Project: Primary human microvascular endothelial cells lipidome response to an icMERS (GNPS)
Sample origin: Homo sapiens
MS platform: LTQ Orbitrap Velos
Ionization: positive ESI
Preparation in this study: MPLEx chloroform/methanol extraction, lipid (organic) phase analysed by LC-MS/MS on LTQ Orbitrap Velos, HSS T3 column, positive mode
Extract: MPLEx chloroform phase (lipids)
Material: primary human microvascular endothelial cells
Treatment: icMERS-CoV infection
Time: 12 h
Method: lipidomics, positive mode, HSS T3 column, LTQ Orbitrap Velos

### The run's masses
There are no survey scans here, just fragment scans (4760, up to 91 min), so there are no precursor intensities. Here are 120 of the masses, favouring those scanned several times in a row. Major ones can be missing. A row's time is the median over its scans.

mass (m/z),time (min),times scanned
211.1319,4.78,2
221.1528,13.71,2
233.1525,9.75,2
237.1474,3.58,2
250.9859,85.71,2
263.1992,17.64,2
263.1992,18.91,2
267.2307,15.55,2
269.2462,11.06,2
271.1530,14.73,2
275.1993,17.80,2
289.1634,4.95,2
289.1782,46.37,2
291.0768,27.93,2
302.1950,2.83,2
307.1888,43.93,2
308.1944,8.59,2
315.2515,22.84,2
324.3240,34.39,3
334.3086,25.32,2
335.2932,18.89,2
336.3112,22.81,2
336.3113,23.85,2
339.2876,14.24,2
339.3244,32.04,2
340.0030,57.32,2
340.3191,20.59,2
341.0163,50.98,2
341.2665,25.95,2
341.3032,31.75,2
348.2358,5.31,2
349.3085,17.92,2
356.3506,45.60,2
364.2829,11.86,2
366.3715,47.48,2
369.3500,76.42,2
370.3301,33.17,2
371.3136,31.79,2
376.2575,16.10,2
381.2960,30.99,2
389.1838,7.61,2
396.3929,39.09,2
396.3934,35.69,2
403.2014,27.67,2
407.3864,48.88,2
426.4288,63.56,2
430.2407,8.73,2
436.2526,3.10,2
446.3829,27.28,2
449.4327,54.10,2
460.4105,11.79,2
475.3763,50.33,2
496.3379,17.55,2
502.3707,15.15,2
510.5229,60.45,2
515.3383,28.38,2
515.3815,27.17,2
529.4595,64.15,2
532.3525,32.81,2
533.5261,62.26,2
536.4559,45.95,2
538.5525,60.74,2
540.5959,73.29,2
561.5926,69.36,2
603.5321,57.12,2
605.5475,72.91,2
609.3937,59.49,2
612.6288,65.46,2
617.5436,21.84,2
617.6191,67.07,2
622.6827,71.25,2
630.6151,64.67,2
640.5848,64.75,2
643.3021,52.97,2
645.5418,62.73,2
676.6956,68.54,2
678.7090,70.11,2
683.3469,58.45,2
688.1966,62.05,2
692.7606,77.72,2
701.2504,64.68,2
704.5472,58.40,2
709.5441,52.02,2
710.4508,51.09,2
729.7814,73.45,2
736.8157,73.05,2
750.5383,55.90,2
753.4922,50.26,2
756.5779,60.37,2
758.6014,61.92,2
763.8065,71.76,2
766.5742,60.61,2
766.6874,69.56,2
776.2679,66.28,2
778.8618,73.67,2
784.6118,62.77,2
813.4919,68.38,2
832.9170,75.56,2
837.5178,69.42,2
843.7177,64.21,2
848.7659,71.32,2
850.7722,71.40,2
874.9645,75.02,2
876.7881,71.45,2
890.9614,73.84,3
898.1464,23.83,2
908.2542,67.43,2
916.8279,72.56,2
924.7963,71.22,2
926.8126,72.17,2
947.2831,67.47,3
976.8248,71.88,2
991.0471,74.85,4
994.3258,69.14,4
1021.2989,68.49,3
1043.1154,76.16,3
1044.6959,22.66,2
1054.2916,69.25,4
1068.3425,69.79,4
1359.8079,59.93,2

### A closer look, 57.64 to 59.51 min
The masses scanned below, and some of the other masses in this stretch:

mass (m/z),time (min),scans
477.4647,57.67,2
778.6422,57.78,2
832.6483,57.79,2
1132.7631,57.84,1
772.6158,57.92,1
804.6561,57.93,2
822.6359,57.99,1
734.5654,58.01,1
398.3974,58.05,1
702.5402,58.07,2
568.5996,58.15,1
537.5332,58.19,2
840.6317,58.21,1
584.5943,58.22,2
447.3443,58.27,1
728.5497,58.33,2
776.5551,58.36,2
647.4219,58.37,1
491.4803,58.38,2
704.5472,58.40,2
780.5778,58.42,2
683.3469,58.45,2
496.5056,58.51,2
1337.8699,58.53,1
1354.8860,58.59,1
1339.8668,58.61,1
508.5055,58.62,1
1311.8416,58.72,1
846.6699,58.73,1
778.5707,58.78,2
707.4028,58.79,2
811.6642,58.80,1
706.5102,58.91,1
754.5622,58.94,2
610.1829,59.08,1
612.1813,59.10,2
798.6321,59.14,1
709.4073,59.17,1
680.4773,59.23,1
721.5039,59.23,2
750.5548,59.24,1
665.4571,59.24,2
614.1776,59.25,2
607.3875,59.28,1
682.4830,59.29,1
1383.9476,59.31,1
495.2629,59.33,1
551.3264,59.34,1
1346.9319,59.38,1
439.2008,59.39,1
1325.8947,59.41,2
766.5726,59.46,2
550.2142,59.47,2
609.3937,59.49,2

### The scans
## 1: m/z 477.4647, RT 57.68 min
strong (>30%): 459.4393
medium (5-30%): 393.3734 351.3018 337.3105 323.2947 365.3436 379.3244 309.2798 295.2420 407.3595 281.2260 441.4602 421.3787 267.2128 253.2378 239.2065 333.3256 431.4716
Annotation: The ion is C32H61O2+. A better scan would help confirm this. Some main peaks are unassigned, so the spectrum may be mixed.

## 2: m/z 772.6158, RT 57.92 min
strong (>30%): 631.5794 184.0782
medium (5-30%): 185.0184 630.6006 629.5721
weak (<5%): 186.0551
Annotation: Probably PC O-36:2, C44H86NO7P, as [M+H]+.

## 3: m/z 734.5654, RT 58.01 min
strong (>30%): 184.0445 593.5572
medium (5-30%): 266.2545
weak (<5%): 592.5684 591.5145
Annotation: The ion is C40H81NO8P+.

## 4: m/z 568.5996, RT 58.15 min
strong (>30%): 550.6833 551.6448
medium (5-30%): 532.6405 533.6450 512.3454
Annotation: The ion is C37H78NO2+. A better scan would help confirm this.

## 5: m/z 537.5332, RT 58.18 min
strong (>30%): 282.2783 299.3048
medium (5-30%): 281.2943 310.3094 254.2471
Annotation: Assigned ions: 310.3094 C20H40NO+, 299.3048 C18H39N2O+, 282.2783 C18H36NO+, 281.2943 C18H37N2+. Tentatively N-[2-(hexadecanoylamino)ethyl]hexadecanamide, CCCCCCCCCCCCCCCC(=O)NCCNC(=O)CCCCCCCCCCCCCCC or a related isomer (C34H68N2O2, [M+H]+). Estimated probability 0.57. Likely class: Fatty Acyls.

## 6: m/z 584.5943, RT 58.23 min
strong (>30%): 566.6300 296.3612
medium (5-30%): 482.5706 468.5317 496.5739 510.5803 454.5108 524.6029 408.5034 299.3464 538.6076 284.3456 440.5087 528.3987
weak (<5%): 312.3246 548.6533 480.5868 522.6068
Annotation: Likely inorganic or metal-containing ion. Estimated probability 0.65.

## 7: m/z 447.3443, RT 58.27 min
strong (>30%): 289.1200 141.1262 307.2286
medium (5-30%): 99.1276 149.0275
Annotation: Ion C28H47O4+, likely [M+H]+ of C28H46O4; structure open. Some main peaks are unassigned, so the spectrum may be mixed.

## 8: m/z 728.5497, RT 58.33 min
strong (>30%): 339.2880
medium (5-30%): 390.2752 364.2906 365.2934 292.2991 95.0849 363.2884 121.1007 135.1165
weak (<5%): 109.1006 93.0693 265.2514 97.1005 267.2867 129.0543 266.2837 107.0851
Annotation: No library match. No confident formula. Low-mass fragments fit 135.1165 C10H15+, 121.1007 C9H13+, 95.0849 C7H11+.

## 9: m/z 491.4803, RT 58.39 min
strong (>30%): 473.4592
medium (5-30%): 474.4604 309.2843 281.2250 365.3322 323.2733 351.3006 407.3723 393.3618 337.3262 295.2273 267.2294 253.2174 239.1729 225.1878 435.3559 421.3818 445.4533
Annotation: Tentative composition C33H63O2+. A better scan would help confirm this. Some main peaks are unassigned, so the spectrum may be mixed.

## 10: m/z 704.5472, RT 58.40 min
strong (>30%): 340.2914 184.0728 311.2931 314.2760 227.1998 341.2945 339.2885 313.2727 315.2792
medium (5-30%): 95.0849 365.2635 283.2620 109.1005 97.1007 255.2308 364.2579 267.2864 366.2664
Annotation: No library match. No confident formula. Low-mass fragments fit 109.1005 C8H13+, 97.1007 C7H13+, 95.0849 C7H11+.

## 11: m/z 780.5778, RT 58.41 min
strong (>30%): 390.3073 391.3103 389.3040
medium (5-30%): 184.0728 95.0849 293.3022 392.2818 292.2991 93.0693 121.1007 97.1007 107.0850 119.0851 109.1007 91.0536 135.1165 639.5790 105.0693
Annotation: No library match. No confident formula. Low-mass fragments fit 121.1007 C9H13+, 107.0850 C8H11+, 97.1007 C7H13+, 95.0849 C7H11+, 93.0693 C7H9+.

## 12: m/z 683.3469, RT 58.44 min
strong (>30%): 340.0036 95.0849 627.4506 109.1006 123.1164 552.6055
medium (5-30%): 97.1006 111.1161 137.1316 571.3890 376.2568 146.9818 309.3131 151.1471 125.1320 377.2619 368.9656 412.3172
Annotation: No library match. No confident formula. Low-mass fragments fit 123.1164 C9H15+, 111.1161 C8H15+, 109.1006 C8H13+, 97.1006 C7H13+, 95.0849 C7H11+.

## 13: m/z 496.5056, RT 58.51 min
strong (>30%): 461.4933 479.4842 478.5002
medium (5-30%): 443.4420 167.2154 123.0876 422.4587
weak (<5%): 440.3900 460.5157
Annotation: Tentative composition C32H66NO2+. A better scan would help confirm this. Estimated probability 0.87.

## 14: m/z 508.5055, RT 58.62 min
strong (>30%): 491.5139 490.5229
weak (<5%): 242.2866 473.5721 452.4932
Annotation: The ion is C33H66NO2+. A better scan would help confirm this. Some main peaks are unassigned, so the spectrum may be mixed.

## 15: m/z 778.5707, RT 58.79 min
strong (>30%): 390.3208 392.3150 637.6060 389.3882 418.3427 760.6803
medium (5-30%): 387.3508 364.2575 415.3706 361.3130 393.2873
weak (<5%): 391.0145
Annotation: The ion is C45H81NO7P+. A better scan would help confirm this.

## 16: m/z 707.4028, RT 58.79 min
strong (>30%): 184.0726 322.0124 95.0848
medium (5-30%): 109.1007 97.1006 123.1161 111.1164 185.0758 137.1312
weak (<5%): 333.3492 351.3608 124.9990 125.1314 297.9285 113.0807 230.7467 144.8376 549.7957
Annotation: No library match. No confident formula. Low-mass fragments fit 123.1161 C9H15+, 111.1164 C8H15+, 109.1007 C8H13+, 97.1006 C7H13+, 95.0848 C7H11+.

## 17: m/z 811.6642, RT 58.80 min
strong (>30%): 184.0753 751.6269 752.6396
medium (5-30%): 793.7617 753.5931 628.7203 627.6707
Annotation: Probably SM 42:3;O2, C47H91N2O6P, as [M+H]+. Estimated probability 0.82.

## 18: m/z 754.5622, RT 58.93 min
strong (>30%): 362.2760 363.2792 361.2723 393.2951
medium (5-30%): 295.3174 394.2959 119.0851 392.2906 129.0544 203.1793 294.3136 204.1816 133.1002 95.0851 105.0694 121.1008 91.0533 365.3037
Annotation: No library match. No confident formula. Low-mass fragments fit 133.1002 C10H13+, 129.0544 C6H9O3+, 119.0851 C9H11+, 105.0694 C8H9+, 95.0851 C7H11+.

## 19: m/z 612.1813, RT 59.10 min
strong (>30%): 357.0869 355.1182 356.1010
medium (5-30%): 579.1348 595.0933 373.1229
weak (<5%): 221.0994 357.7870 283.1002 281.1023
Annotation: Likely siloxane background ion. A better scan would help confirm this. Estimated probability 0.93.

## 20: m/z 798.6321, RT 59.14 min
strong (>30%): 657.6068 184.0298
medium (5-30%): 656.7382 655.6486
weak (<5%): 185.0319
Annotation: Tentative composition C46H89NO7P+.

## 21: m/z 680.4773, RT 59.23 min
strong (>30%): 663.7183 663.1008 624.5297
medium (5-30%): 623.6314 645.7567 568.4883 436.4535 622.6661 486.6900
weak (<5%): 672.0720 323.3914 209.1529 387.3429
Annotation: The ion is C42H67NO4P+. This ion alone may not settle the call. Some main peaks are unassigned, so the spectrum may be mixed.

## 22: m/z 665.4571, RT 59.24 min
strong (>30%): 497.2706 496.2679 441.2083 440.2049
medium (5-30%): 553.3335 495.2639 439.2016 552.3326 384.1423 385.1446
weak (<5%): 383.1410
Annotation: The ion is C42H64O4P+. What was isolated is the M+2 isotope of that ion.

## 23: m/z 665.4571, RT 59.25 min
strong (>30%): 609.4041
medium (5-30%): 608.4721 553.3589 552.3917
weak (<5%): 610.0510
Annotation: Likely Tris(2,4-di-tert-butylphenyl)phosphate, CC(C)(C)c1ccc(OP(=O)(Oc2ccc(C(C)(C)C)cc2C(C)(C)C)Oc2ccc(C(C)(C)C)cc2C(C)(C)C)c(C(C)(C)C)c1 (C42H63O4P, [M+H]+). What was isolated is the M+2 isotope of that ion. Estimated probability 0.71.

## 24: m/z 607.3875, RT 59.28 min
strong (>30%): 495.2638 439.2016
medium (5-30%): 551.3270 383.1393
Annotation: Fragments: 551.3270 C34H48O4P+, 495.2638 C30H40O4P+, 439.2016 C26H32O4P+. Ion C38H56O4P+, likely [M+H]+ of C38H55O4P; structure open. Estimated probability 0.88. Likely class: Organic phosphoric acids and derivatives.
Ranked candidates for C38H55O4P [M+H]+:
  CC(C)(C)c1ccc(OP(=O)(Oc2ccc(C(C)(C)C)cc2C(C)(C)C)Oc2ccc(C(C)(C)C)cc2C(C)(C)C)cc1 (in silico), p=0.16
  (2-tert-butylphenyl) bis(2,4-ditert-butylphenyl) phosphate, CC(C)(C)c1ccc(OP(=O)(Oc2ccccc2C(C)(C)C)Oc2ccc(C(C)(C)C)cc2C(C)(C)C)c(C(C)(C)C)c1, p=0.04
  other, p=0.80

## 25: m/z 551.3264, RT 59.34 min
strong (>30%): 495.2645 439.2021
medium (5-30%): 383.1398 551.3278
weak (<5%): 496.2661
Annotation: Tentatively bis(2,4-ditert-butylphenyl) phenyl phosphate, CC(C)(C)c1ccc(OP(=O)(Oc2ccccc2)Oc2ccc(C(C)(C)C)cc2C(C)(C)C)c(C(C)(C)C)c1 (C34H47O4P, [M+H]+). Estimated probability 0.54. Likely class: Organic phosphoric acids and derivatives.
Ranked candidates for C34H47O4P [M+H]+:
  bis(2,4-ditert-butylphenyl) phenyl phosphate, CC(C)(C)c1ccc(OP(=O)(Oc2ccccc2)Oc2ccc(C(C)(C)C)cc2C(C)(C)C)c(C(C)(C)C)c1, p=0.54
  other, p=0.46

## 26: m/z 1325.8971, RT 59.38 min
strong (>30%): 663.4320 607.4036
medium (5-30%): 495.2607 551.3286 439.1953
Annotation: The ion is C84H127O8P2+. This ion alone may not settle the call. Some main peaks are unassigned, so the spectrum may be mixed.

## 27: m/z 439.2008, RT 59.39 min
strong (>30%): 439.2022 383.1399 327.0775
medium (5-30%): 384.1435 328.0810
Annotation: Ion C26H32O4P+, likely [M+H]+ of C26H31O4P; structure open. Estimated probability 0.78.

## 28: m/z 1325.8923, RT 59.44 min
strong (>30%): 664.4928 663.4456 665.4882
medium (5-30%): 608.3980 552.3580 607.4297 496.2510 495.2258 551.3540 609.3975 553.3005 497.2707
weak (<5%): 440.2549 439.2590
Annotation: Tentative composition C84H127O8P2+. This ion alone may not settle the call. Some main peaks are unassigned, so the spectrum may be mixed.

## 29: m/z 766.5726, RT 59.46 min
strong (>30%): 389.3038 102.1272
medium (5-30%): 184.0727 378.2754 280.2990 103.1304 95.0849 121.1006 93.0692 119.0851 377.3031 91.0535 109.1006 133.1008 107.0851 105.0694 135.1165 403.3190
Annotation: Tentative composition C44H81NO7P+. Estimated probability 0.84. Likely class: Glycerophospholipids. A better scan would help confirm this.

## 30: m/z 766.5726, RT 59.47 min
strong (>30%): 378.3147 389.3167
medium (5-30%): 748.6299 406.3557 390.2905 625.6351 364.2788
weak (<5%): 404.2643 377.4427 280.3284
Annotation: Tentative composition C44H81NO7P+. Estimated probability 0.86. Likely class: Glycerophospholipids.

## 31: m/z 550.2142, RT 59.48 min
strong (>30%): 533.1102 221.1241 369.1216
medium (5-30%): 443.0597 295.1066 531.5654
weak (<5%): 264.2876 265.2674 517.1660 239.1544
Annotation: Likely siloxane background ion. A better scan would help confirm this. Estimated probability 0.93.

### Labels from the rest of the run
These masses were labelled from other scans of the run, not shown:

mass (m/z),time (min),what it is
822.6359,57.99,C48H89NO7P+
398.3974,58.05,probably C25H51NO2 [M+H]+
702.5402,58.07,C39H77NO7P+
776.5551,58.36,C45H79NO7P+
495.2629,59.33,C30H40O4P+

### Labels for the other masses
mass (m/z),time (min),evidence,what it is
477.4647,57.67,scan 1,probably C32H61O2+ (the spectrum may be mixed)
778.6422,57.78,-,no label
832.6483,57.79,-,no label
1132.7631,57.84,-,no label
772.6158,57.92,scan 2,"likely PC O-36:2, C44H86NO7P [M+H]+"
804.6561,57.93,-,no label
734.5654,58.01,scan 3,probably C40H81NO8P+
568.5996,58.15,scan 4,probably C37H78NO2+
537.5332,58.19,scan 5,"tentatively N-[2-(hexadecanoylamino)ethyl]hexadecanamide or an isomer, C34H68N2O2 [M+H]+, usually a lab contaminant"
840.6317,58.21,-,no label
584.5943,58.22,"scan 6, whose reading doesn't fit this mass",no label
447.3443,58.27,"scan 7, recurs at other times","probably C28H46O4 [M+H]+ (the spectrum may be mixed) (perhaps background, or a peak's tail)"
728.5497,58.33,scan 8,no label
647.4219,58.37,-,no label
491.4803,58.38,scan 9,tentatively C33H63O2+ (the spectrum may be mixed)
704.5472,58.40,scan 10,no label
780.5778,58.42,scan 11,no label
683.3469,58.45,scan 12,no label
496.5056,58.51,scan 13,tentatively C32H66NO2+
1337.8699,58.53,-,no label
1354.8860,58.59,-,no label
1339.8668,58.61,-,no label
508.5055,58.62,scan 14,probably C33H66NO2+ (the spectrum may be mixed)
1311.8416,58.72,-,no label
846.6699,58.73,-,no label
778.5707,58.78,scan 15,probably C45H81NO7P+
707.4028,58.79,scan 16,no label
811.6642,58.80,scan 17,"likely SM 42:3;O2, C47H91N2O6P [M+H]+"
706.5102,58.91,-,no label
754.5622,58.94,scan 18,no label
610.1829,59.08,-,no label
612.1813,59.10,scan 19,probably a siloxane background ion
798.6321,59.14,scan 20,tentatively C46H89NO7P+
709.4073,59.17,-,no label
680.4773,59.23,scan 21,probably C42H67NO4P+ (the spectrum may be mixed)
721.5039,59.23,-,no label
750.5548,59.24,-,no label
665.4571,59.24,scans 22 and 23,perhaps an isotope peak of C42H64O4P+
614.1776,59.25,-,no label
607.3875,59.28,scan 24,probably C38H55O4P [M+H]+
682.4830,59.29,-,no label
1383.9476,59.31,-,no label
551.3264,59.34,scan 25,"tentatively bis(2,4-ditert-butylphenyl) phenyl phosphate, C34H47O4P [M+H]+, usually a lab contaminant"
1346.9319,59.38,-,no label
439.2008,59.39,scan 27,probably C26H31O4P [M+H]+
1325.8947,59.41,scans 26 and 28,probably C84H127O8P2+ (the spectrum may be mixed)
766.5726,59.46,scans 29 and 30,tentatively C44H81NO7P+
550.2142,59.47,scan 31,probably a siloxane background ion
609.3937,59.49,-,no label